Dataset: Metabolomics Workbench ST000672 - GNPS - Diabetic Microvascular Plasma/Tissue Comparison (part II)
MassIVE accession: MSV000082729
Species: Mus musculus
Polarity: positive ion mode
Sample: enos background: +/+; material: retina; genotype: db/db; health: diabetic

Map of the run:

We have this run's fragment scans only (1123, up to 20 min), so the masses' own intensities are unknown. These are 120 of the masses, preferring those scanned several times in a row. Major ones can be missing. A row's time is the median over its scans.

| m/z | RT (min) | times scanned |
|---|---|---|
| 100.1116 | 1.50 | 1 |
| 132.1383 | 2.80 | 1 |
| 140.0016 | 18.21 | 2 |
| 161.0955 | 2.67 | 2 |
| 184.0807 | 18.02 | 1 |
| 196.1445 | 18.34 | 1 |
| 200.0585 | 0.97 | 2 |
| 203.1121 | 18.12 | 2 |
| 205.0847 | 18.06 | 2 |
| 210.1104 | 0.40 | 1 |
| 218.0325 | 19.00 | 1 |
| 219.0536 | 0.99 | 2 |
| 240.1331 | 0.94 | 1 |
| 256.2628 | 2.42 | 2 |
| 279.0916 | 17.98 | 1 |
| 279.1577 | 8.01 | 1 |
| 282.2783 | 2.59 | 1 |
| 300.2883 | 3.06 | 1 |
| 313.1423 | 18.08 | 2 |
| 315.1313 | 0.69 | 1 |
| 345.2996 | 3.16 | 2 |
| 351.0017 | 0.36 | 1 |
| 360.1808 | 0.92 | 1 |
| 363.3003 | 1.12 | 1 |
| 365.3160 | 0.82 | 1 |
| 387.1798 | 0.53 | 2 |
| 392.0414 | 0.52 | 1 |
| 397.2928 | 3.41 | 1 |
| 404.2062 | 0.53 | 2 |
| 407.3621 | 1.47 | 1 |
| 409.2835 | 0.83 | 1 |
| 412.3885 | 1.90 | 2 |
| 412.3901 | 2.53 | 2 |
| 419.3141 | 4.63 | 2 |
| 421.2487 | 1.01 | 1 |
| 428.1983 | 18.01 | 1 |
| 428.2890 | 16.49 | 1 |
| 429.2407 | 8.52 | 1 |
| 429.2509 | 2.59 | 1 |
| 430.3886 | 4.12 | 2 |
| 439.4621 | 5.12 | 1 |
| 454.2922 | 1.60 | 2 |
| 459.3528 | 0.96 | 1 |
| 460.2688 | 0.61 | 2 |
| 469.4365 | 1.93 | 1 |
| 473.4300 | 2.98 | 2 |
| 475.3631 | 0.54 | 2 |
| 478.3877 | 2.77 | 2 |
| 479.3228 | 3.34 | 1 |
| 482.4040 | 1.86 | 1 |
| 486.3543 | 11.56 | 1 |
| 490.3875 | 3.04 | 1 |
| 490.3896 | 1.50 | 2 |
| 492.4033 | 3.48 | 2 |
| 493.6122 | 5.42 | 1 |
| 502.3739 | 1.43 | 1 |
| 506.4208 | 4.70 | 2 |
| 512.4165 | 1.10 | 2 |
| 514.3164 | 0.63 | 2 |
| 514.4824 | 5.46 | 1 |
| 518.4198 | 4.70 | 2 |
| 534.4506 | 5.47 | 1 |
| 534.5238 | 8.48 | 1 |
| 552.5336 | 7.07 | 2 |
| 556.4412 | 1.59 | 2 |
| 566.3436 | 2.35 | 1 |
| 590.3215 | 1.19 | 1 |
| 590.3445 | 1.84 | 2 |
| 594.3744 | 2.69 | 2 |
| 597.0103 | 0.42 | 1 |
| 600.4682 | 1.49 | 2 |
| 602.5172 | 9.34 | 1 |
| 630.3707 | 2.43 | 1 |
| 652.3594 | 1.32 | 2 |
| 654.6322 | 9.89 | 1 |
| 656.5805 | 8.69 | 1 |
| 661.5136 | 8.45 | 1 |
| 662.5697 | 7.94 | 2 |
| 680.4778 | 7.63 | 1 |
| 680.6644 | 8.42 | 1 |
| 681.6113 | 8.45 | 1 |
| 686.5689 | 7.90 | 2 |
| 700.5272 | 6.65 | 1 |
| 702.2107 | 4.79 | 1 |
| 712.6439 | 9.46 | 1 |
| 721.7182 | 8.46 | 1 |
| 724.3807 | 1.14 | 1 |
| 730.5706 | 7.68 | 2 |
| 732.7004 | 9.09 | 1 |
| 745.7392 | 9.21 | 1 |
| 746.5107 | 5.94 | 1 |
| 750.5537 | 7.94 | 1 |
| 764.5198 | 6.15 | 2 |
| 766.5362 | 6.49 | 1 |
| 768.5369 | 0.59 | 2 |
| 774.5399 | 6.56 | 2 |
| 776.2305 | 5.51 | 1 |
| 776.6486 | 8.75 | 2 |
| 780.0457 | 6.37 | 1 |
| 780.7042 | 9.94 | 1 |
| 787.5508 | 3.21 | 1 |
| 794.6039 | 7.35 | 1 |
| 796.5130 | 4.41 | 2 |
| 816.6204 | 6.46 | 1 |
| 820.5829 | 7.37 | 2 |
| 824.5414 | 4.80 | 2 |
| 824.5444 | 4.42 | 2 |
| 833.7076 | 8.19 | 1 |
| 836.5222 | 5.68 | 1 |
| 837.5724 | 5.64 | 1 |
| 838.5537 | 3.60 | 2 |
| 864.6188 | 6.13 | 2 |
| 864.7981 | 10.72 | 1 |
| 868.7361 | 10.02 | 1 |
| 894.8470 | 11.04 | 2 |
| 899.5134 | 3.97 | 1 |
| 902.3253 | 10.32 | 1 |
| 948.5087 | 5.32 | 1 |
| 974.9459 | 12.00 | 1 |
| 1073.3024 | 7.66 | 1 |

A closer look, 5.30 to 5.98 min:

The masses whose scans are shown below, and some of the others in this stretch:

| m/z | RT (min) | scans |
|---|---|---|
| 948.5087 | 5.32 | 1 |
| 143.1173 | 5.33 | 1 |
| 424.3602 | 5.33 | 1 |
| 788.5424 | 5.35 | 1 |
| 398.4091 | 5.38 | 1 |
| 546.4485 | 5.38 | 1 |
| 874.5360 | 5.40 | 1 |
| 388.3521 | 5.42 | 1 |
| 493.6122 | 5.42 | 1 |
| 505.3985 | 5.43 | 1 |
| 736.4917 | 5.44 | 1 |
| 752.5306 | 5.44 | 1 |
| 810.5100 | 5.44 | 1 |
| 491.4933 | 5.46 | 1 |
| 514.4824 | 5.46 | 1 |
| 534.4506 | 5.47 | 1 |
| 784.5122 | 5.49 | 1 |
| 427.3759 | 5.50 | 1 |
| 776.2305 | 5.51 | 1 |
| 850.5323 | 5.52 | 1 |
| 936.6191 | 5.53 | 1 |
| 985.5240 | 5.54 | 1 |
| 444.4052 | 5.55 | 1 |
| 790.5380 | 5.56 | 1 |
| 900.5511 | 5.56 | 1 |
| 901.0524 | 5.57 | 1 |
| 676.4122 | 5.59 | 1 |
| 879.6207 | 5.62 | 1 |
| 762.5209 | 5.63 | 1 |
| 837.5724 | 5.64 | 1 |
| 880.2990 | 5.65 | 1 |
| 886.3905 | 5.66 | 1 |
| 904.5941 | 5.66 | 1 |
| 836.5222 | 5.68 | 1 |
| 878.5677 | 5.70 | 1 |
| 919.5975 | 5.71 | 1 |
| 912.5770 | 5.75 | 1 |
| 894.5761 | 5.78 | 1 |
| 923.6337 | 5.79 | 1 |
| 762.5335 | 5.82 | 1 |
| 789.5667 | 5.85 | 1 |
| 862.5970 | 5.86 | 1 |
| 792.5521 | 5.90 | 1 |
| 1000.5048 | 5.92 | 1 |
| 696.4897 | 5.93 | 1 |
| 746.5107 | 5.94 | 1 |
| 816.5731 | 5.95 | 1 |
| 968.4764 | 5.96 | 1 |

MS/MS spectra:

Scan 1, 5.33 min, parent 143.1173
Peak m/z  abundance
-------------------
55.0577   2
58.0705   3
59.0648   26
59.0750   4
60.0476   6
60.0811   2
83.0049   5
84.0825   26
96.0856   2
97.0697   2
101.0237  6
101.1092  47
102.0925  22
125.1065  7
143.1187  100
Tentative composition C7H15N2O+. Another ion of the same compound would help confirm this.

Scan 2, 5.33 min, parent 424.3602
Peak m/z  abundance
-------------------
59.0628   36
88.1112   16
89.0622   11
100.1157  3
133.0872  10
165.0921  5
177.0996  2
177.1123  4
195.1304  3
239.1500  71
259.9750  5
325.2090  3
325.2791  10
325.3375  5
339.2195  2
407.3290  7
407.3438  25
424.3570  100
Low-mass fragments fit 165.0921 C10H13O2+, 88.1112 C5H14N+.

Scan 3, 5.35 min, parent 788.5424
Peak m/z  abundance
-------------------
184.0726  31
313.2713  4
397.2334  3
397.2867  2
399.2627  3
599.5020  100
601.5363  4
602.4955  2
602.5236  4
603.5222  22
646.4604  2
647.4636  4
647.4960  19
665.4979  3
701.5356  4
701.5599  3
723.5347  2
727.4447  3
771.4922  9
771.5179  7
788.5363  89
The ion is best explained as C42H79NO10P+.
Fragment ions:
788.5363 = precursor
771.5179 = C42H76O10P+
599.5020 = C39H67O4+
313.2713 = C19H37O3+
184.0726 = C5H15NO4P+

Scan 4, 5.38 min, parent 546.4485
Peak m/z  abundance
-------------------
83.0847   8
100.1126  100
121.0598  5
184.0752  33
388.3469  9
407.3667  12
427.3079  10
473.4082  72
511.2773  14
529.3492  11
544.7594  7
Low-mass fragments fit 100.1126 C6H14N+, 83.0847 C6H11+.

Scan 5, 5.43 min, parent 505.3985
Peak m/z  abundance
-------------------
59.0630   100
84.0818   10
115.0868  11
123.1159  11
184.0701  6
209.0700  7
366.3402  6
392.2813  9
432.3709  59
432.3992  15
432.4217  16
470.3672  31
Low-mass fragments fit 115.0868 C5H11N2O+, 84.0818 C5H10N+.

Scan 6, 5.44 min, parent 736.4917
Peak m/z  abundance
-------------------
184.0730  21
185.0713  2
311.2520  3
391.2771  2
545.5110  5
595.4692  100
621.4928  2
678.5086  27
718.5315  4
Ion formula C41H71NO8P+; adduct and structure open.

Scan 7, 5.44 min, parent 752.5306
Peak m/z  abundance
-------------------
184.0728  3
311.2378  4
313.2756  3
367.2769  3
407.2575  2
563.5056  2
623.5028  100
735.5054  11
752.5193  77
Formula candidates: C42H74NO10+, score 0.33. Losses from the precursor: NH3 to 735.5054.

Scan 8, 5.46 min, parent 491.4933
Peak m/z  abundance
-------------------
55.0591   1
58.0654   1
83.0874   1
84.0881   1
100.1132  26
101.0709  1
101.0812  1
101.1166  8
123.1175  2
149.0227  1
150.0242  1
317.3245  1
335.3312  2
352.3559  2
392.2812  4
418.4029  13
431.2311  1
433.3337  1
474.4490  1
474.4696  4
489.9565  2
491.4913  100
Likely formula C32H62N2O ([M+H]+, ion C32H63N2O+).
Ranked candidates for C32H62N2O [M+H]+:
CCCCCCCCC=CCCCCCCCCCCCCC(=O)NC1CC(C)(C)NC(C)(C)C1 (in silico), p=0.13
something else, p=0.87
Fragment ions:
491.4913 = precursor
474.4696 = C32H60NO+
418.4029 = C28H52NO+
352.3559 = C23H46NO+
335.3312 = C23H43O+
123.1175 = C9H15+
100.1132 = C6H14N+

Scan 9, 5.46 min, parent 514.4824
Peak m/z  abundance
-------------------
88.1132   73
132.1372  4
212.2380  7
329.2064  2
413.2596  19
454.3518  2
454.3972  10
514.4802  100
Formula candidates: C31H64NO4+, score 0.84. Low-mass fragments fit 88.1132 C5H14N+.

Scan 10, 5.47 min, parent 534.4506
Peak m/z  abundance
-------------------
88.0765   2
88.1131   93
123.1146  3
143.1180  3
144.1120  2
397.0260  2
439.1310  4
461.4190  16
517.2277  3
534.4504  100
Formula candidates: C33H60NO4+, score 0.56. Low-mass fragments fit 88.1131 C5H14N+.

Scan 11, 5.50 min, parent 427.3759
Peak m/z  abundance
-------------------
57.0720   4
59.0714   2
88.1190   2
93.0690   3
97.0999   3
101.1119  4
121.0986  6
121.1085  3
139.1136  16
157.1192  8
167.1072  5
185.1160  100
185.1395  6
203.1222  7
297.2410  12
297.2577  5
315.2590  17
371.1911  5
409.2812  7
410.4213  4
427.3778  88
Likely formula C26H50O4 ([M+H]+, ion C26H51O4+). A better scan would help confirm this.
Ranked candidates for C26H50O4 [M+H]+:
bis (2ethylhexyl) sebacate, CCCCC(CC)COC(=O)CCCCCCCCC(=O)OCC(CC)CCCC, p=0.06
Dioctyl sebacate, CCCCCCCCOC(=O)CCCCCCCCC(=O)OCCCCCCCC, p=0.05
something else, p=0.89
Fragment ions:
427.3778 = precursor
297.2410 = C18H33O3+
185.1160 = C10H17O3+
167.1072 = C10H15O2+

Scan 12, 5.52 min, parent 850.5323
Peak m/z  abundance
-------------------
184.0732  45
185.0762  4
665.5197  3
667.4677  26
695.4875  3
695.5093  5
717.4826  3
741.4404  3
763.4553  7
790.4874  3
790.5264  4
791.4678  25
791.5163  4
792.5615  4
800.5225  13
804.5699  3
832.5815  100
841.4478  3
Tentative composition C48H78NNaO8P+. A better scan would help confirm this.
Fragment ions:
791.4678 = C45H69NaO8P+

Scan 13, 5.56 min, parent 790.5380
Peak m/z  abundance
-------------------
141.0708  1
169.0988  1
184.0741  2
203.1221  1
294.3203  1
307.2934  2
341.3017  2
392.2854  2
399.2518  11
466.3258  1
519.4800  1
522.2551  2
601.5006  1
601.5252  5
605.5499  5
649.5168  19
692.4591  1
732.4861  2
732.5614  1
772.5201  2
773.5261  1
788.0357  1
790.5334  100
Tentative composition C45H77NO8P+.

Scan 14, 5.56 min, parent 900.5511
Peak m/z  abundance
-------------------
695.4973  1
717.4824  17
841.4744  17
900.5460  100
Likely the lipid PC 44:12 (C52H80NO8P, [M+Na]+). Another ion of the same compound would help confirm this.
Fragment ions:
900.5460 = precursor
841.4744 = C49H71NaO8P+

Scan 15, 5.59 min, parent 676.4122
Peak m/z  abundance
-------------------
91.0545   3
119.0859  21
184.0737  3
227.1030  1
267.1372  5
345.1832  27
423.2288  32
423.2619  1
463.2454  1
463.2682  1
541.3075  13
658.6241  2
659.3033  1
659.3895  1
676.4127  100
Formula candidates: C34H59N3NaO9+, score 0.15. Low-mass fragments fit 119.0859 C9H11+, 91.0545 C7H7+.

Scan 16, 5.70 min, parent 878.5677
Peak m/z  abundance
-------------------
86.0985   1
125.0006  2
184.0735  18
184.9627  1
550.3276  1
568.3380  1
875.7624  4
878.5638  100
PC 44:12, C52H80NO8P, [M+H]+; phosphatidylcholine by its class-specific fragments. Only the total of carbons and double bonds is known.
Fragment ions:
878.5638 = precursor
550.3276 = C30H49NO6P+
184.0735 = C5H15NO4P+
125.0006 = C2H6O4P+

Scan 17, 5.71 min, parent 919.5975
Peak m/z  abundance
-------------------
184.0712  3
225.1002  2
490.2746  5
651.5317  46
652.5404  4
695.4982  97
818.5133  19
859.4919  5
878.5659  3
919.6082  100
Tentative composition C54H84N2O8P+. Another ion of the same compound would help confirm this.

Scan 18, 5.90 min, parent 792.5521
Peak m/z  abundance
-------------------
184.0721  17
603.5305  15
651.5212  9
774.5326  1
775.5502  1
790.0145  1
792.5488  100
Tentative composition C45H79NO8P+.
Fragment ions:
792.5488 = precursor
184.0721 = C5H15NO4P+

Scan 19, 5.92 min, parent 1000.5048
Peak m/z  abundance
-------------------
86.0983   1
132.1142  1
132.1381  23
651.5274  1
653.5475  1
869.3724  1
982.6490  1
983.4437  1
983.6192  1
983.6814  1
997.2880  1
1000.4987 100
Low-mass fragments fit 132.1381 C7H18NO+, 132.1142 C5H14N3O+.

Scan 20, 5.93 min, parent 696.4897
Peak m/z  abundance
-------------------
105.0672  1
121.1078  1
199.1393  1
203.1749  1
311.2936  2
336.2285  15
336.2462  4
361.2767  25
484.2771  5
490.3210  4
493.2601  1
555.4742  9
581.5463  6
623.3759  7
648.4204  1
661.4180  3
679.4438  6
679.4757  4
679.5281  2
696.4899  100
Tentatively the lipid PE O-34:5 (C39H70NO7P, [M+H]+). A better scan would help confirm this.
Fragment ions:
696.4899 = precursor
555.4742 = C37H63O3+
490.3210 = C29H47O4P+•
361.2767 = C26H35N+•
336.2285 = C16H35NO4P+
311.2936 = C20H39O2+

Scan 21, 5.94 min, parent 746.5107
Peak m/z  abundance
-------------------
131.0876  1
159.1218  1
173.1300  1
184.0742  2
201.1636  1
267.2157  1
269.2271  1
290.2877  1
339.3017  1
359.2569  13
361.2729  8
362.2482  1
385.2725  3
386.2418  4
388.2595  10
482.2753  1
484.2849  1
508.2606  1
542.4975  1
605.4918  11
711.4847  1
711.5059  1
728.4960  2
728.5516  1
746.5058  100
Ion formula C43H73NO7P+; adduct and structure open.
Fragment ions:
746.5058 = precursor
728.4960 = C43H71NO6P+
605.4918 = C41H65O3+
484.2849 = C25H43NO6P+
482.2753 = C26H43O6P+•
388.2595 = C20H39NO4P+
362.2482 = C25H32NO+
361.2729 = C23H37O3+
359.2569 = C23H35O3+
269.2271 = C20H29+
201.1636 = C15H21+

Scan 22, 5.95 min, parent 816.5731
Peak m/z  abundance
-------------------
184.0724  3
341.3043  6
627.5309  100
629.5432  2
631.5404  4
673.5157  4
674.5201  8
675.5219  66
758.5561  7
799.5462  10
Fragments are those of a phosphatidylglycerol (or its isomer BMP). Mass fits PG 38:4, C44H79O10P, as [M+NH4]+. Only the total of carbons and double bonds is known.
Fragment ions:
799.5462 = C44H80O10P+
675.5219 = C41H71O7+
673.5157 = C38H74O7P+
341.3043 = C21H41O3+

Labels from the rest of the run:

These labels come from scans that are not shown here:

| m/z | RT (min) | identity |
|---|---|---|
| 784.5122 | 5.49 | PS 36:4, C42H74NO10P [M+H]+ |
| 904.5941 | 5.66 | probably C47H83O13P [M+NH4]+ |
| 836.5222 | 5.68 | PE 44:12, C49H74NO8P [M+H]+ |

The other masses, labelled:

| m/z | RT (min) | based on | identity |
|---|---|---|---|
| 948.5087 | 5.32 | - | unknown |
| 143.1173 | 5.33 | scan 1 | tentatively C7H15N2O+ |
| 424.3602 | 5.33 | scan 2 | unknown |
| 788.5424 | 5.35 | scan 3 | C42H79NO10P+ |
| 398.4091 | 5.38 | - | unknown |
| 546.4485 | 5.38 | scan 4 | unknown |
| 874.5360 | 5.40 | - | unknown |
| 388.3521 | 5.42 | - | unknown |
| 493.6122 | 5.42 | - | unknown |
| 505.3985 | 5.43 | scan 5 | unknown |
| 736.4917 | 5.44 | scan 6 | probably C41H71NO8P+ |
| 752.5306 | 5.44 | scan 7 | unknown |
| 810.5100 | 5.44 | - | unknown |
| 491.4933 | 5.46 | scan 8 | probably C32H62N2O [M+H]+ |
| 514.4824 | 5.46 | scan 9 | unknown |
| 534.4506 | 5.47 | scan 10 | unknown |
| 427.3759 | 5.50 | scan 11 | probably C26H50O4 [M+H]+ |
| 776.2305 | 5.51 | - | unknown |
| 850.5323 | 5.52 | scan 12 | tentatively C48H78NNaO8P+ |
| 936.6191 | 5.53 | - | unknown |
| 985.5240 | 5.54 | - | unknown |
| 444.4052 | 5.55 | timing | probably [M+NH4]+ of the molecule that gives 427.3759 (C26H50O4) |
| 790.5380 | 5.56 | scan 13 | tentatively C45H77NO8P+ |
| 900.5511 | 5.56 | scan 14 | likely PC 44:12, C52H80NO8P [M+Na]+ |
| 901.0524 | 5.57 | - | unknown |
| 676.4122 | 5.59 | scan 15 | unknown |
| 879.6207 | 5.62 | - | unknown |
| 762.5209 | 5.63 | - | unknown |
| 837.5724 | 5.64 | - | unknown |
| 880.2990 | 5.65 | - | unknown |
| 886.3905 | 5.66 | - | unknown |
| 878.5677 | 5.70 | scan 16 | PC 44:12, C52H80NO8P [M+H]+ |
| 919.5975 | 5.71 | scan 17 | tentatively C54H84N2O8P+ |
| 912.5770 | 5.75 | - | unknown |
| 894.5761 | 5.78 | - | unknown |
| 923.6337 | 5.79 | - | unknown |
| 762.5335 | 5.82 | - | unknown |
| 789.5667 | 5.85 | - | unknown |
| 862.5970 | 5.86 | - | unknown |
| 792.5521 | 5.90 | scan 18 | tentatively C45H79NO8P+ |
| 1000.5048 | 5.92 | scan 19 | unknown |
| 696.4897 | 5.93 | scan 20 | tentatively PE O-34:5, C39H70NO7P [M+H]+ |
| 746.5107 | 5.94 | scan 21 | C43H73NO7P+ |
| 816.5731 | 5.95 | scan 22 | PG 38:4 or its isomer BMP, C44H79O10P [M+NH4]+ |
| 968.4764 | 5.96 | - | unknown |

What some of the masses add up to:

- At 5.50 min, 2 masses probably come from one molecule, C26H50O4: 427.3759 [M+H]+ and 444.4052 [M+NH4]+.